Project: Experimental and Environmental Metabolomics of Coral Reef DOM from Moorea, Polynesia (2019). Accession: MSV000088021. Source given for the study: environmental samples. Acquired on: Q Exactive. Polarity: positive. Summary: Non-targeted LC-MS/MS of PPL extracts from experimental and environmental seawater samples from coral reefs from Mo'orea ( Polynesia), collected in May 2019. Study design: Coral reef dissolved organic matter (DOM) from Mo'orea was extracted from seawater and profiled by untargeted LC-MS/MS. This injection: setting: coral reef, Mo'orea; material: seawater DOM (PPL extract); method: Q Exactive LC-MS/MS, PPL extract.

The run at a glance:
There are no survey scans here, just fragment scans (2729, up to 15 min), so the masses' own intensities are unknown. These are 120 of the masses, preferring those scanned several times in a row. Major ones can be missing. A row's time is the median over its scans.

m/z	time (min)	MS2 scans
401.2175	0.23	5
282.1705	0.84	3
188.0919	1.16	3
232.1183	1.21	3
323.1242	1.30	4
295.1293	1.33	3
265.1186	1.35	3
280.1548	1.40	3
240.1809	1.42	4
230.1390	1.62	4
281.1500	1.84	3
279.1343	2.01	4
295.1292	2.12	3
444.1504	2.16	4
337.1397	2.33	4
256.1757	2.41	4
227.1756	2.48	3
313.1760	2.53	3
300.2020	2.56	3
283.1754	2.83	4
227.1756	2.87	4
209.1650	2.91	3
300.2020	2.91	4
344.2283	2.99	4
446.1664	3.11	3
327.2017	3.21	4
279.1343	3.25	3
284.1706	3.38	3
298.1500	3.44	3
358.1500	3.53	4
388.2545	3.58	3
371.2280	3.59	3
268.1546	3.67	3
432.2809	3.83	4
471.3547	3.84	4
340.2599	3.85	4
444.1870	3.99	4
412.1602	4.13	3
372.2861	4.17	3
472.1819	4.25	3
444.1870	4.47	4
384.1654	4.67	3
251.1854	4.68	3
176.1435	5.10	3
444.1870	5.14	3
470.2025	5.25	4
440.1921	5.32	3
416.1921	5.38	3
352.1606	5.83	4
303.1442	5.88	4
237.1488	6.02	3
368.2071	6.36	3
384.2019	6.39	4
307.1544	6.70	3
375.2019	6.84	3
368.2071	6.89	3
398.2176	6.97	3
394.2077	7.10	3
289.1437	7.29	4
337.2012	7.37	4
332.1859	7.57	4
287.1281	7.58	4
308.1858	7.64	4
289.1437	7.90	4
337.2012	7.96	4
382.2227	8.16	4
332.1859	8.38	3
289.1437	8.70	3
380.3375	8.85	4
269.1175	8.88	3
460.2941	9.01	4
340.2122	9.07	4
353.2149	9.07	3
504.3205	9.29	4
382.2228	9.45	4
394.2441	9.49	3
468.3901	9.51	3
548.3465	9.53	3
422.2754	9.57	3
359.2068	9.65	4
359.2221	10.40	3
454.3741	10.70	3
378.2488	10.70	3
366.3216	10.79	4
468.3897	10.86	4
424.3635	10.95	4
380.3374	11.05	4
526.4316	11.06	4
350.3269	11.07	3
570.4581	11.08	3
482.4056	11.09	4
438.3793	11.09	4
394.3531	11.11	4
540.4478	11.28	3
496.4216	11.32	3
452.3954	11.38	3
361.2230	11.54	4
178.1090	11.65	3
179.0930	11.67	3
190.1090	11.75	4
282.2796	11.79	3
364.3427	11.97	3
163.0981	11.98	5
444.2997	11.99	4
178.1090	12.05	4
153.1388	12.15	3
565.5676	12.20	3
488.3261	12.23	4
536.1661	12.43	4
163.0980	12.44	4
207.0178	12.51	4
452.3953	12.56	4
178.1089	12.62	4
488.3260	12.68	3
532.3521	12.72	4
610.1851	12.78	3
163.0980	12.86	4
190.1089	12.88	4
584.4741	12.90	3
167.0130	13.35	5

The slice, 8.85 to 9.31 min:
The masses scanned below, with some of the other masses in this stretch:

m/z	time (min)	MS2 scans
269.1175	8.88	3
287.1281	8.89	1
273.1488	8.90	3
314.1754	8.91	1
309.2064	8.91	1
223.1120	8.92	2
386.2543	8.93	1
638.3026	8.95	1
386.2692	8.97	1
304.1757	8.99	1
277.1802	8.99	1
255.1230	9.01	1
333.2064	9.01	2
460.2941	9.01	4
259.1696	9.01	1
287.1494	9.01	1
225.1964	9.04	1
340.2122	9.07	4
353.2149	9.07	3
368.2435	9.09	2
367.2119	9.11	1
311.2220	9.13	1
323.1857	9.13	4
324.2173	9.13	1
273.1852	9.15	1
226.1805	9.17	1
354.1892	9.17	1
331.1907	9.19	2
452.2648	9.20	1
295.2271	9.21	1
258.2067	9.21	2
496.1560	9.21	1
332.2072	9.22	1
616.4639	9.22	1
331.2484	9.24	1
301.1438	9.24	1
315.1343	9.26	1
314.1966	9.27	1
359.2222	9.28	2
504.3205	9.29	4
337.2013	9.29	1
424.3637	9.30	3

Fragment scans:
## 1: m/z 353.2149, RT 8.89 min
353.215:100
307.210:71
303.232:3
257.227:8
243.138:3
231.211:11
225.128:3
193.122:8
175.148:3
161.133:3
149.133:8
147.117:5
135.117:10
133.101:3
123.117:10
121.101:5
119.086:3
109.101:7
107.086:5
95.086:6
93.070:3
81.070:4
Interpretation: C20H33O3S+; most likely C20H32O3S as [M+H]+. No structure assigned. Estimated probability 0.88.
Assigned peaks: 353.215 = precursor; 307.210 = C19H31OS+ (loss of CH2O2); 303.232 = C20H31O2+ (loss of H2OS); 257.227 = C19H29+ (loss of CH4O3S); 231.211 = C17H27+; 193.122 = C12H17O2+; 149.133 = C11H17+; 147.117 = C11H15+; 135.117 = C10H15+; 133.101 = C10H13+; 123.117 = C9H15+; 121.101 = C9H13+; 109.101 = C8H13+; 107.086 = C8H11+; 95.086 = C7H11+; 81.070 = C6H9+

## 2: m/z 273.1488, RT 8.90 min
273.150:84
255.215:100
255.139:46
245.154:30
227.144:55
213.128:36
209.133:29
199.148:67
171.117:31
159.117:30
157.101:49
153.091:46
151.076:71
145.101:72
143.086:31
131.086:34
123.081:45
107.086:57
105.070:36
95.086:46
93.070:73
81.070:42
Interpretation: Ion formula C17H21O3+; adduct and structure open. Estimated probability 0.97.
Assigned peaks: 273.150 = precursor; 255.139 = C17H19O2+ (loss of H2O); 245.154 = C16H21O2+ (loss of CO); 227.144 = C16H19O+ (loss of CH2O2); 213.128 = C15H17O+ (loss of C2H4O2); 209.133 = C16H17+ (loss of CH2O2 + H2O); 199.148 = C15H19+ (loss of C2H2O3); 171.117 = C13H15+; 159.117 = C12H15+; 157.101 = C12H13+; 153.091 = C9H13O2+; 151.076 = C9H11O2+; 145.101 = C11H13+; 143.086 = C11H11+; 131.086 = C10H11+; 123.081 = C8H11O+; 107.086 = C8H11+; 105.070 = C8H9+; 95.086 = C7H11+; 93.070 = C7H9+; 81.070 = C6H9+

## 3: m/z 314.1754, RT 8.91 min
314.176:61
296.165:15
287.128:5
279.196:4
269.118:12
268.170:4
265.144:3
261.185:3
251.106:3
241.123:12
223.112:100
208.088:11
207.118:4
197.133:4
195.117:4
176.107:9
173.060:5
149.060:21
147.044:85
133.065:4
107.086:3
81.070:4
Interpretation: Ion formula C19H24NO3+; adduct and structure open. Estimated probability 0.99.
Assigned peaks: 314.176 = precursor; 296.165 = C19H22NO2+ (loss of H2O); 269.118 = C17H17O3+ (loss of C2H7N); 268.170 = C18H22NO+ (loss of CH2O2); 241.123 = C16H17O2+ (loss of C3H7NO); 223.112 = C16H15O+ (loss of C3H9NO2); 208.088 = C15H12O+•; 207.118 = C16H15+; 176.107 = C11H14NO+; 173.060 = C11H9O2+; 149.060 = C9H9O2+; 147.044 = C9H7O2+

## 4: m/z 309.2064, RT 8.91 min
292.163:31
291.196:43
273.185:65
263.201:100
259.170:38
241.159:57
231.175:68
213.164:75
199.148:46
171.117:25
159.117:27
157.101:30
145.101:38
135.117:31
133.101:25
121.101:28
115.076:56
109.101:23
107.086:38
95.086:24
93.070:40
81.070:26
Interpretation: Ion formula C18H29O4+; adduct and structure open. Estimated probability 0.96.
Assigned peaks: 291.196 = C18H27O3+ (loss of H2O); 273.185 = C18H25O2+ (loss of 2 H2O); 263.201 = C17H27O2+ (loss of CH2O2); 259.170 = C17H23O2+; 241.159 = C17H21O+; 231.175 = C16H23O+ (loss of C2H6O3); 213.164 = C16H21+; 199.148 = C15H19+; 159.117 = C12H15+; 157.101 = C12H13+; 145.101 = C11H13+; 135.117 = C10H15+; 133.101 = C10H13+; 121.101 = C9H13+; 115.076 = C6H11O2+; 109.101 = C8H13+; 107.086 = C8H11+; 95.086 = C7H11+; 93.070 = C7H9+; 81.070 = C6H9+

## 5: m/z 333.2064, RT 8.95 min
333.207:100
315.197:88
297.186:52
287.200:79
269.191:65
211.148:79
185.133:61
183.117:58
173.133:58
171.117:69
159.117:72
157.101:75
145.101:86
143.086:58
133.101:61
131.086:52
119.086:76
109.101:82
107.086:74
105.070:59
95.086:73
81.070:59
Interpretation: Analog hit: 7-hydroxy-10-(hydroxymethyl)-4,8,11,15-tetramethylbicyclo[11.2.0]pentadeca-4,8,14-trien-6-one | CC1=CC(=O)C(O)C(C)=CC(CO)C(C)CC2C=C(C)C2CC1 | [M+H-H2O]+ | delta +31.9898 | +O2. That gives C20H29O4+. The scaffold is a hypothesis.
Assigned peaks: 333.207 = precursor; 315.197 = C20H27O3+ (loss of H2O); 297.186 = C20H25O2+ (loss of 2 H2O); 287.200 = C19H27O2+ (loss of CH2O2); 185.133 = C14H17+; 173.133 = C13H17+; 171.117 = C13H15+; 159.117 = C12H15+; 157.101 = C12H13+; 145.101 = C11H13+; 143.086 = C11H11+; 133.101 = C10H13+; 131.086 = C10H11+; 119.086 = C9H11+; 109.101 = C8H13+; 107.086 = C8H11+; 105.070 = C8H9+; 95.086 = C7H11+; 81.070 = C6H9+

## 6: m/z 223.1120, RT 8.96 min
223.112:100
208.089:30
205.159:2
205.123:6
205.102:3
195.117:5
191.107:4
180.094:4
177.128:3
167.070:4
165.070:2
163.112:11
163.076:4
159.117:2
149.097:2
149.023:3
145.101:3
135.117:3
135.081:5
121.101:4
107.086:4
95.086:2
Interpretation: Ion formula C16H15O+; adduct and structure open. Estimated probability 0.97.
Assigned peaks: 223.112 = precursor; 208.089 = C15H12O+•; 205.102 = C16H13+ (loss of H2O); 195.117 = C15H15+ (loss of CO); 180.094 = C14H12+•; 165.070 = C13H9+ (loss of C3H6O); 135.081 = C9H11O+ (loss of C7H4); 107.086 = C8H11+

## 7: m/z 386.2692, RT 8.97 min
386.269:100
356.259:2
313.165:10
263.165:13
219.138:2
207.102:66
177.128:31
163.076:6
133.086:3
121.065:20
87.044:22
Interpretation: Ion formula probably C24H36NO3+. Estimated probability 0.59.
Assigned peaks: 386.269 = precursor; 263.165 = C16H23O3+; 207.102 = C12H15O3+; 177.128 = C12H17O+; 163.076 = C10H11O2+; 121.065 = C8H9O+; 87.044 = C4H7O2+

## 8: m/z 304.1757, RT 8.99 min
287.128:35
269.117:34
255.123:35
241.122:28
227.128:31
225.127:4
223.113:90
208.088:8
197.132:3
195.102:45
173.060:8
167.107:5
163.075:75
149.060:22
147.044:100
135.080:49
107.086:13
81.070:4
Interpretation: C14H26NO6+; most likely C14H22O6 as [M+NH4]+. No structure assigned. Estimated probability 0.96.
Assigned peaks: 255.123 = C13H19O5+; 227.128 = C12H19O4+ (loss of C2H7NO2); 195.102 = C11H15O3+; 173.060 = C11H9O2+; 167.107 = C10H15O2+; 163.075 = C10H11O2+; 149.060 = C9H9O2+; 147.044 = C9H7O2+; 135.080 = C9H11O+; 107.086 = C8H11+

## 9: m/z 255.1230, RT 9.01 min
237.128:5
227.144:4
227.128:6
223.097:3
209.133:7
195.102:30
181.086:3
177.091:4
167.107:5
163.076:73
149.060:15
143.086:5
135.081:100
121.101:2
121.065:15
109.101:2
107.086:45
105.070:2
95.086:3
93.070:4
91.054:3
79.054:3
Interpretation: C13H19O5+; most likely C13H18O5 as [M+H]+. No structure assigned. Estimated probability 0.70.
Assigned peaks: 227.128 = C12H19O4+ (loss of CO); 195.102 = C11H15O3+ (loss of C2H4O2); 167.107 = C10H15O2+ (loss of C3H4O3); 163.076 = C10H11O2+ (loss of C3H8O3); 149.060 = C9H9O2+; 143.086 = C11H11+; 135.081 = C9H11O+; 121.065 = C8H9O+; 107.086 = C8H11+; 93.070 = C7H9+

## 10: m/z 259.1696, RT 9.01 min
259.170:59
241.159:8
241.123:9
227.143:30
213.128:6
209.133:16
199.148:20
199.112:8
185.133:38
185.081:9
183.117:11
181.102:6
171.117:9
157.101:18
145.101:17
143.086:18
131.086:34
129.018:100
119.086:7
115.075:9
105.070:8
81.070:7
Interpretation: Ion formula C17H23O2+; adduct and structure open. Estimated probability 1.00.
Assigned peaks: 259.170 = precursor; 241.159 = C17H21O+ (loss of H2O); 227.143 = C16H19O+ (loss of CH4O); 213.128 = C15H17O+ (loss of C2H6O); 209.133 = C16H17+; 199.148 = C15H19+ (loss of C2H4O2); 199.112 = C14H15O+ (loss of C3H8O); 185.133 = C14H17+ (loss of C3H6O2); 183.117 = C14H15+ (loss of C3H8O2); 181.102 = C14H13+; 171.117 = C13H15+ (loss of C4H8O2); 157.101 = C12H13+; 145.101 = C11H13+; 143.086 = C11H11+; 131.086 = C10H11+; 119.086 = C9H11+; 115.075 = C6H11O2+; 105.070 = C8H9+; 81.070 = C6H9+

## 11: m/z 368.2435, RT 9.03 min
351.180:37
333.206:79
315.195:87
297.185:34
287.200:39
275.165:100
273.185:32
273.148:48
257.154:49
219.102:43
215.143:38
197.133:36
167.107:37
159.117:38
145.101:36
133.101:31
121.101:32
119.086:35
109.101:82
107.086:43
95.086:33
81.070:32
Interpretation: C20H34NO5+; most likely C20H30O5 as [M+NH4]+. No structure assigned. Estimated probability 0.98.
Assigned peaks: 333.206 = C20H29O4+ (loss of H2O + NH3); 315.195 = C20H27O3+ (loss of 2 H2O + NH3); 297.185 = C20H25O2+; 287.200 = C19H27O2+; 275.165 = C17H23O3+; 273.185 = C18H25O2+; 273.148 = C17H21O3+; 257.154 = C17H21O2+; 197.133 = C15H17+; 167.107 = C10H15O2+; 159.117 = C12H15+; 145.101 = C11H13+; 133.101 = C10H13+; 121.101 = C9H13+; 119.086 = C9H11+; 109.101 = C8H13+; 107.086 = C8H11+; 95.086 = C7H11+; 81.070 = C6H9+

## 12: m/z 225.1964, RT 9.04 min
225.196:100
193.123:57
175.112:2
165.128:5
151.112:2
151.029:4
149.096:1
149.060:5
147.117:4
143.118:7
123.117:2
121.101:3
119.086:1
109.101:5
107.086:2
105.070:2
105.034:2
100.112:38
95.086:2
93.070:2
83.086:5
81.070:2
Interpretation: [M+H]+ of C13H24N2O; best candidate, uncertain: Dicyclohexylurea, O=C(NC1CCCCC1)NC1CCCCC1.

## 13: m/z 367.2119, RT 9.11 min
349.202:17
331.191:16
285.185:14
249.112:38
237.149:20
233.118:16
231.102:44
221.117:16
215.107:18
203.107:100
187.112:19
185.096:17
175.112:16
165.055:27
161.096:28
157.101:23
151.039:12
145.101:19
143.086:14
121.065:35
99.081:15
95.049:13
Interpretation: Ion formula C20H31O6+; adduct and structure open. Estimated probability 1.00.
Assigned peaks: 349.202 = C20H29O5+ (loss of H2O); 331.191 = C20H27O4+ (loss of 2 H2O); 285.185 = C19H25O2+; 249.112 = C14H17O4+; 237.149 = C14H21O3+; 233.118 = C14H17O3+; 221.117 = C13H17O3+; 203.107 = C13H15O2+; 187.112 = C13H15O+; 185.096 = C13H13O+; 175.112 = C12H15O+; 165.055 = C9H9O3+; 161.096 = C11H13O+; 157.101 = C12H13+; 151.039 = C8H7O3+; 145.101 = C11H13+; 143.086 = C11H11+; 121.065 = C8H9O+; 99.081 = C6H11O+; 95.049 = C6H7O+

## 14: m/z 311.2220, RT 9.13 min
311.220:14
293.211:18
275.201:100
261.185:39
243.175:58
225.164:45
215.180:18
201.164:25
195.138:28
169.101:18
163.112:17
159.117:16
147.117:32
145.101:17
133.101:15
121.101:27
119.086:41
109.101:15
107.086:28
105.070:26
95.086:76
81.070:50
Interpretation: Ion formula C18H31O4+; adduct and structure open. Estimated probability 0.91.
Assigned peaks: 311.220 = precursor; 293.211 = C18H29O3+ (loss of H2O); 275.201 = C18H27O2+ (loss of 2 H2O); 261.185 = C17H25O2+; 243.175 = C17H23O+; 225.164 = C17H21+; 215.180 = C16H23+; 201.164 = C15H21+; 195.138 = C12H19O2+; 169.101 = C13H13+; 163.112 = C11H15O+; 159.117 = C12H15+; 147.117 = C11H15+; 145.101 = C11H13+; 133.101 = C10H13+; 121.101 = C9H13+; 119.086 = C9H11+; 109.101 = C8H13+; 107.086 = C8H11+; 105.070 = C8H9+; 95.086 = C7H11+; 81.070 = C6H9+

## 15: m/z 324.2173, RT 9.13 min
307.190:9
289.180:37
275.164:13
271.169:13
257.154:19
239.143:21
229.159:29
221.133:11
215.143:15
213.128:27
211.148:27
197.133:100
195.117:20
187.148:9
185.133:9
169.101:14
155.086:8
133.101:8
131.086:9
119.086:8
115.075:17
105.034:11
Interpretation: Ion formula C18H30NO4+; adduct and structure open. Estimated probability 1.00.
Assigned peaks: 307.190 = C18H27O4+ (loss of NH3); 289.180 = C18H25O3+ (loss of H2O + NH3); 275.164 = C17H23O3+; 271.169 = C18H23O2+ (loss of 2 H2O + NH3); 257.154 = C17H21O2+; 239.143 = C17H19O+; 229.159 = C16H21O+; 221.133 = C17H17+; 215.143 = C15H19O+; 213.128 = C15H17O+; 211.148 = C16H19+; 197.133 = C15H17+; 195.117 = C15H15+; 187.148 = C14H19+; 169.101 = C13H13+; 155.086 = C12H11+; 133.101 = C10H13+; 131.086 = C10H11+; 119.086 = C9H11+; 115.075 = C6H11O2+; 105.034 = C7H5O+

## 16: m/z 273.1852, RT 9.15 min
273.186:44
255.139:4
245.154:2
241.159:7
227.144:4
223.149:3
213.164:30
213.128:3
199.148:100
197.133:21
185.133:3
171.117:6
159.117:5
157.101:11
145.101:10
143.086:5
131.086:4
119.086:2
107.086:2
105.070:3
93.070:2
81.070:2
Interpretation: Ion formula C18H25O2+; adduct and structure open. Estimated probability 0.98.
Assigned peaks: 273.186 = precursor; 241.159 = C17H21O+ (loss of CH4O); 227.144 = C16H19O+ (loss of C2H6O); 213.164 = C16H21+ (loss of C2H4O2); 199.148 = C15H19+ (loss of C3H6O2); 197.133 = C15H17+ (loss of C3H8O2); 171.117 = C13H15+; 159.117 = C12H15+; 157.101 = C12H13+; 145.101 = C11H13+; 143.086 = C11H11+

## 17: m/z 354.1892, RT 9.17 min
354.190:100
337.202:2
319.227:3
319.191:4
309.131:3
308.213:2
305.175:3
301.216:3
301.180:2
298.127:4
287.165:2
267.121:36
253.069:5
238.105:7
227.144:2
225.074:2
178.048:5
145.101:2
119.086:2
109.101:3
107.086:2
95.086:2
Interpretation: C16H29NNaO6+; most likely C16H29NO6 as [M+Na]+. No structure assigned. Estimated probability 0.88.
Assigned peaks: 354.190 = precursor; 309.131 = C14H22NaO6+ (loss of C2H7N); 298.127 = C12H21NNaO6+ (loss of C4H8); 267.121 = C12H20NaO5+ (loss of C4H9NO); 253.069 = C10H14NaO6+; 238.105 = C10H17NNaO4+; 225.074 = C9H14NaO5+; 178.048 = C7H9NNaO3+; 145.101 = C11H13+; 119.086 = C9H11+; 109.101 = C8H13+; 107.086 = C8H11+; 95.086 = C7H11+

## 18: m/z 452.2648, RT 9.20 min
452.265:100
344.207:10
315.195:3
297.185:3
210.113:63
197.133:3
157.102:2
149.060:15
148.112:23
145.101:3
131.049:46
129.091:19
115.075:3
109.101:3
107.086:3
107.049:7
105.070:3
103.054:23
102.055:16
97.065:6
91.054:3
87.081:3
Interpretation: Ion formula probably C24H38NO7+. Estimated probability 0.82.
Assigned peaks: 452.265 = precursor; 344.207 = C17H30NO6+; 315.195 = C20H27O3+; 210.113 = C11H16NO3+; 197.133 = C15H17+; 149.060 = C9H9O2+; 148.112 = C10H14N+; 145.101 = C11H13+; 131.049 = C9H7O+; 129.091 = C7H13O2+; 115.075 = C6H11O2+; 109.101 = C8H13+; 107.049 = C7H7O+; 105.070 = C8H9+; 103.054 = C8H7+; 102.055 = C4H8NO2+; 97.065 = C6H9O+; 91.054 = C7H7+; 87.081 = C5H11O+

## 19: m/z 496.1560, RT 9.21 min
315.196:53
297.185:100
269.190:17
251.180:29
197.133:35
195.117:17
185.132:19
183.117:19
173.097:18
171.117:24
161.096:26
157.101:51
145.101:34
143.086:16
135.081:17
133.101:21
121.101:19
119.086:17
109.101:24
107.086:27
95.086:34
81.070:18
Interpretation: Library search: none. No confident formula. Low-mass fragments fit 171.117 C13H15+, 157.101 C12H13+, 145.101 C11H13+, 143.086 C11H11+, 135.081 C9H11O+, 133.101 C10H13+, 121.101 C9H13+, 119.086 C9H11+, 109.101 C8H13+, 107.086 C8H11+, 95.086 C7H11+, 81.070 C6H9+.

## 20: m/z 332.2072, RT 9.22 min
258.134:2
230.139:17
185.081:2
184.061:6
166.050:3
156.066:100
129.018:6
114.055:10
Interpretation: Elutes with scan 17, and the two masses fit one molecule, C16H29NO6, as [M+Na]+ there and [M+H]+ here. So this ion is probably C16H30NO6+.
Assigned peaks: 230.139 = C11H20NO4+; 156.066 = C7H10NO3+; 129.018 = C5H5O4+; 114.055 = C5H8NO2+

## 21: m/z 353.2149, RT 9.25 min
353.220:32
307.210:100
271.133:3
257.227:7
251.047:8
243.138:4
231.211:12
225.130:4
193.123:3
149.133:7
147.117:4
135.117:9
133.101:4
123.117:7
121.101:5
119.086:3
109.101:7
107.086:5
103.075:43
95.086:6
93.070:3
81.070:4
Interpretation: C20H33O3S+; most likely C20H32O3S as [M+H]+. No structure assigned. Estimated probability 0.85.
Assigned peaks: 307.210 = C19H31OS+ (loss of CH2O2); 257.227 = C19H29+ (loss of CH4O3S); 231.211 = C17H27+; 149.133 = C11H17+; 147.117 = C11H15+; 135.117 = C10H15+; 123.117 = C9H15+; 121.101 = C9H13+; 109.101 = C8H13+; 107.086 = C8H11+; 103.075 = C5H11O2+; 95.086 = C7H11+; 81.070 = C6H9+

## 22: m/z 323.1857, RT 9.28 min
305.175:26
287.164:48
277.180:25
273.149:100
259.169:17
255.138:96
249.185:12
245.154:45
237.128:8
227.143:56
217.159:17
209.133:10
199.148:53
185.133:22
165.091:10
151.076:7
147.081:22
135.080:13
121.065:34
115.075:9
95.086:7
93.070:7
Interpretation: Ion formula C18H27O5+; adduct and structure open. Estimated probability 1.00.
Assigned peaks: 305.175 = C18H25O4+ (loss of H2O); 287.164 = C18H23O3+ (loss of 2 H2O); 277.180 = C17H25O3+ (loss of CH2O2); 273.149 = C17H21O3+; 259.169 = C17H23O2+ (loss of CH2O2 + H2O); 255.138 = C17H19O2+; 249.185 = C16H25O2+ (loss of C2H2O3); 245.154 = C16H21O2+ (loss of C2H6O3); 237.128 = C17H17O+; 227.143 = C16H19O+; 217.159 = C15H21O+; 209.133 = C16H17+; 199.148 = C15H19+; 185.133 = C14H17+; 165.091 = C10H13O2+; 151.076 = C9H11O2+; 147.081 = C10H11O+; 135.080 = C9H11O+; 121.065 = C8H9O+; 115.075 = C6H11O2+; 95.086 = C7H11+; 93.070 = C7H9+

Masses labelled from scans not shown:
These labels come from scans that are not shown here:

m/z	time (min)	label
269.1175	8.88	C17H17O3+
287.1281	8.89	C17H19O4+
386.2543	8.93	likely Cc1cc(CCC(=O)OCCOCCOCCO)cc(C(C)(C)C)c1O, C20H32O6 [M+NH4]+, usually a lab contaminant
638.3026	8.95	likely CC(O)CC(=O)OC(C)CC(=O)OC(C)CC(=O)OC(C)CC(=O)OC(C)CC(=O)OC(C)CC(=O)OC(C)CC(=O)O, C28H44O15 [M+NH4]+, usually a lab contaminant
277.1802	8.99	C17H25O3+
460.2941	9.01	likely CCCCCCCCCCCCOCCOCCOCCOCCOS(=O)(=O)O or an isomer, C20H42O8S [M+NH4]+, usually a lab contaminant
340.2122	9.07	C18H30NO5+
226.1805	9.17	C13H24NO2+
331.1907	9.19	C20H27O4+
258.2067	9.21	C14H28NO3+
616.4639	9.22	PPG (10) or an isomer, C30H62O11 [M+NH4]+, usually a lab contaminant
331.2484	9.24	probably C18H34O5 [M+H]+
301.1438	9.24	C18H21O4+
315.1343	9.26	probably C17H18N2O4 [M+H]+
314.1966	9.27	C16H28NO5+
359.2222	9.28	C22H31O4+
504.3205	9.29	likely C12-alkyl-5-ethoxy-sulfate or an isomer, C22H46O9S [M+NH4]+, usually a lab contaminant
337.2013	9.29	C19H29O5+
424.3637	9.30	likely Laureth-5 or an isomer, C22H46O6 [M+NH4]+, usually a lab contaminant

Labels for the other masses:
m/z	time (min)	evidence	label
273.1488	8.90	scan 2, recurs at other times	C17H21O3+ (perhaps background, or a peak's tail)
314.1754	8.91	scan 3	C19H24NO3+
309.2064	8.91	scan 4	C18H29O4+
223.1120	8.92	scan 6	C16H15O+
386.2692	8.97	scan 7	tentatively C24H36NO3+
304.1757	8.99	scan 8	probably C14H22O6 [M+NH4]+
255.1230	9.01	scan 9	probably C13H18O5 [M+H]+
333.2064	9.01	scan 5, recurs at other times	C20H29O4+ (perhaps background, or a peak's tail)
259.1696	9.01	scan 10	C17H23O2+
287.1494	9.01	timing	probably [M+H]+ of the molecule that gives 304.1757 (C14H22O6)
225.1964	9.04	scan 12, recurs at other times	tentatively Dicyclohexylurea, C13H24N2O [M+H]+, usually a lab contaminant (perhaps background, or a peak's tail)
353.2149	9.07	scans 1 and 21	probably C20H32O3S [M+H]+
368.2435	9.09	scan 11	probably C20H30O5 [M+NH4]+
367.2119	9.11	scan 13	C20H31O6+
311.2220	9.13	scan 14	C18H31O4+
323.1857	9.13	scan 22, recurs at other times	C18H27O5+ (perhaps background, or a peak's tail)
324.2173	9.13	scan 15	C18H30NO4+
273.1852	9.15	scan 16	C18H25O2+
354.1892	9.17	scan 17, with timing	probably [M+Na]+ of the molecule that gives 332.2072 (C16H29NO6)
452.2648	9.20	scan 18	tentatively C24H38NO7+
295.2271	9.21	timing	probably [M+H-2H2O]+ of the molecule that gives 331.2484 (C18H34O5)
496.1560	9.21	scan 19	unlabelled
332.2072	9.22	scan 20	probably C16H29NO6 [M+H]+

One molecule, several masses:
- At 8.99 min, 2 masses probably come from one molecule, C14H22O6: 304.1757 [M+NH4]+ and 287.1494 [M+H]+.
- At 9.22 min, 2 masses probably come from one molecule, C16H29NO6: 332.2072 [M+H]+ and 354.1892 [M+Na]+.
- At 9.24 min, 2 masses probably come from one molecule, C18H34O5: 331.2484 [M+H]+ and 295.2271 [M+H-2H2O]+.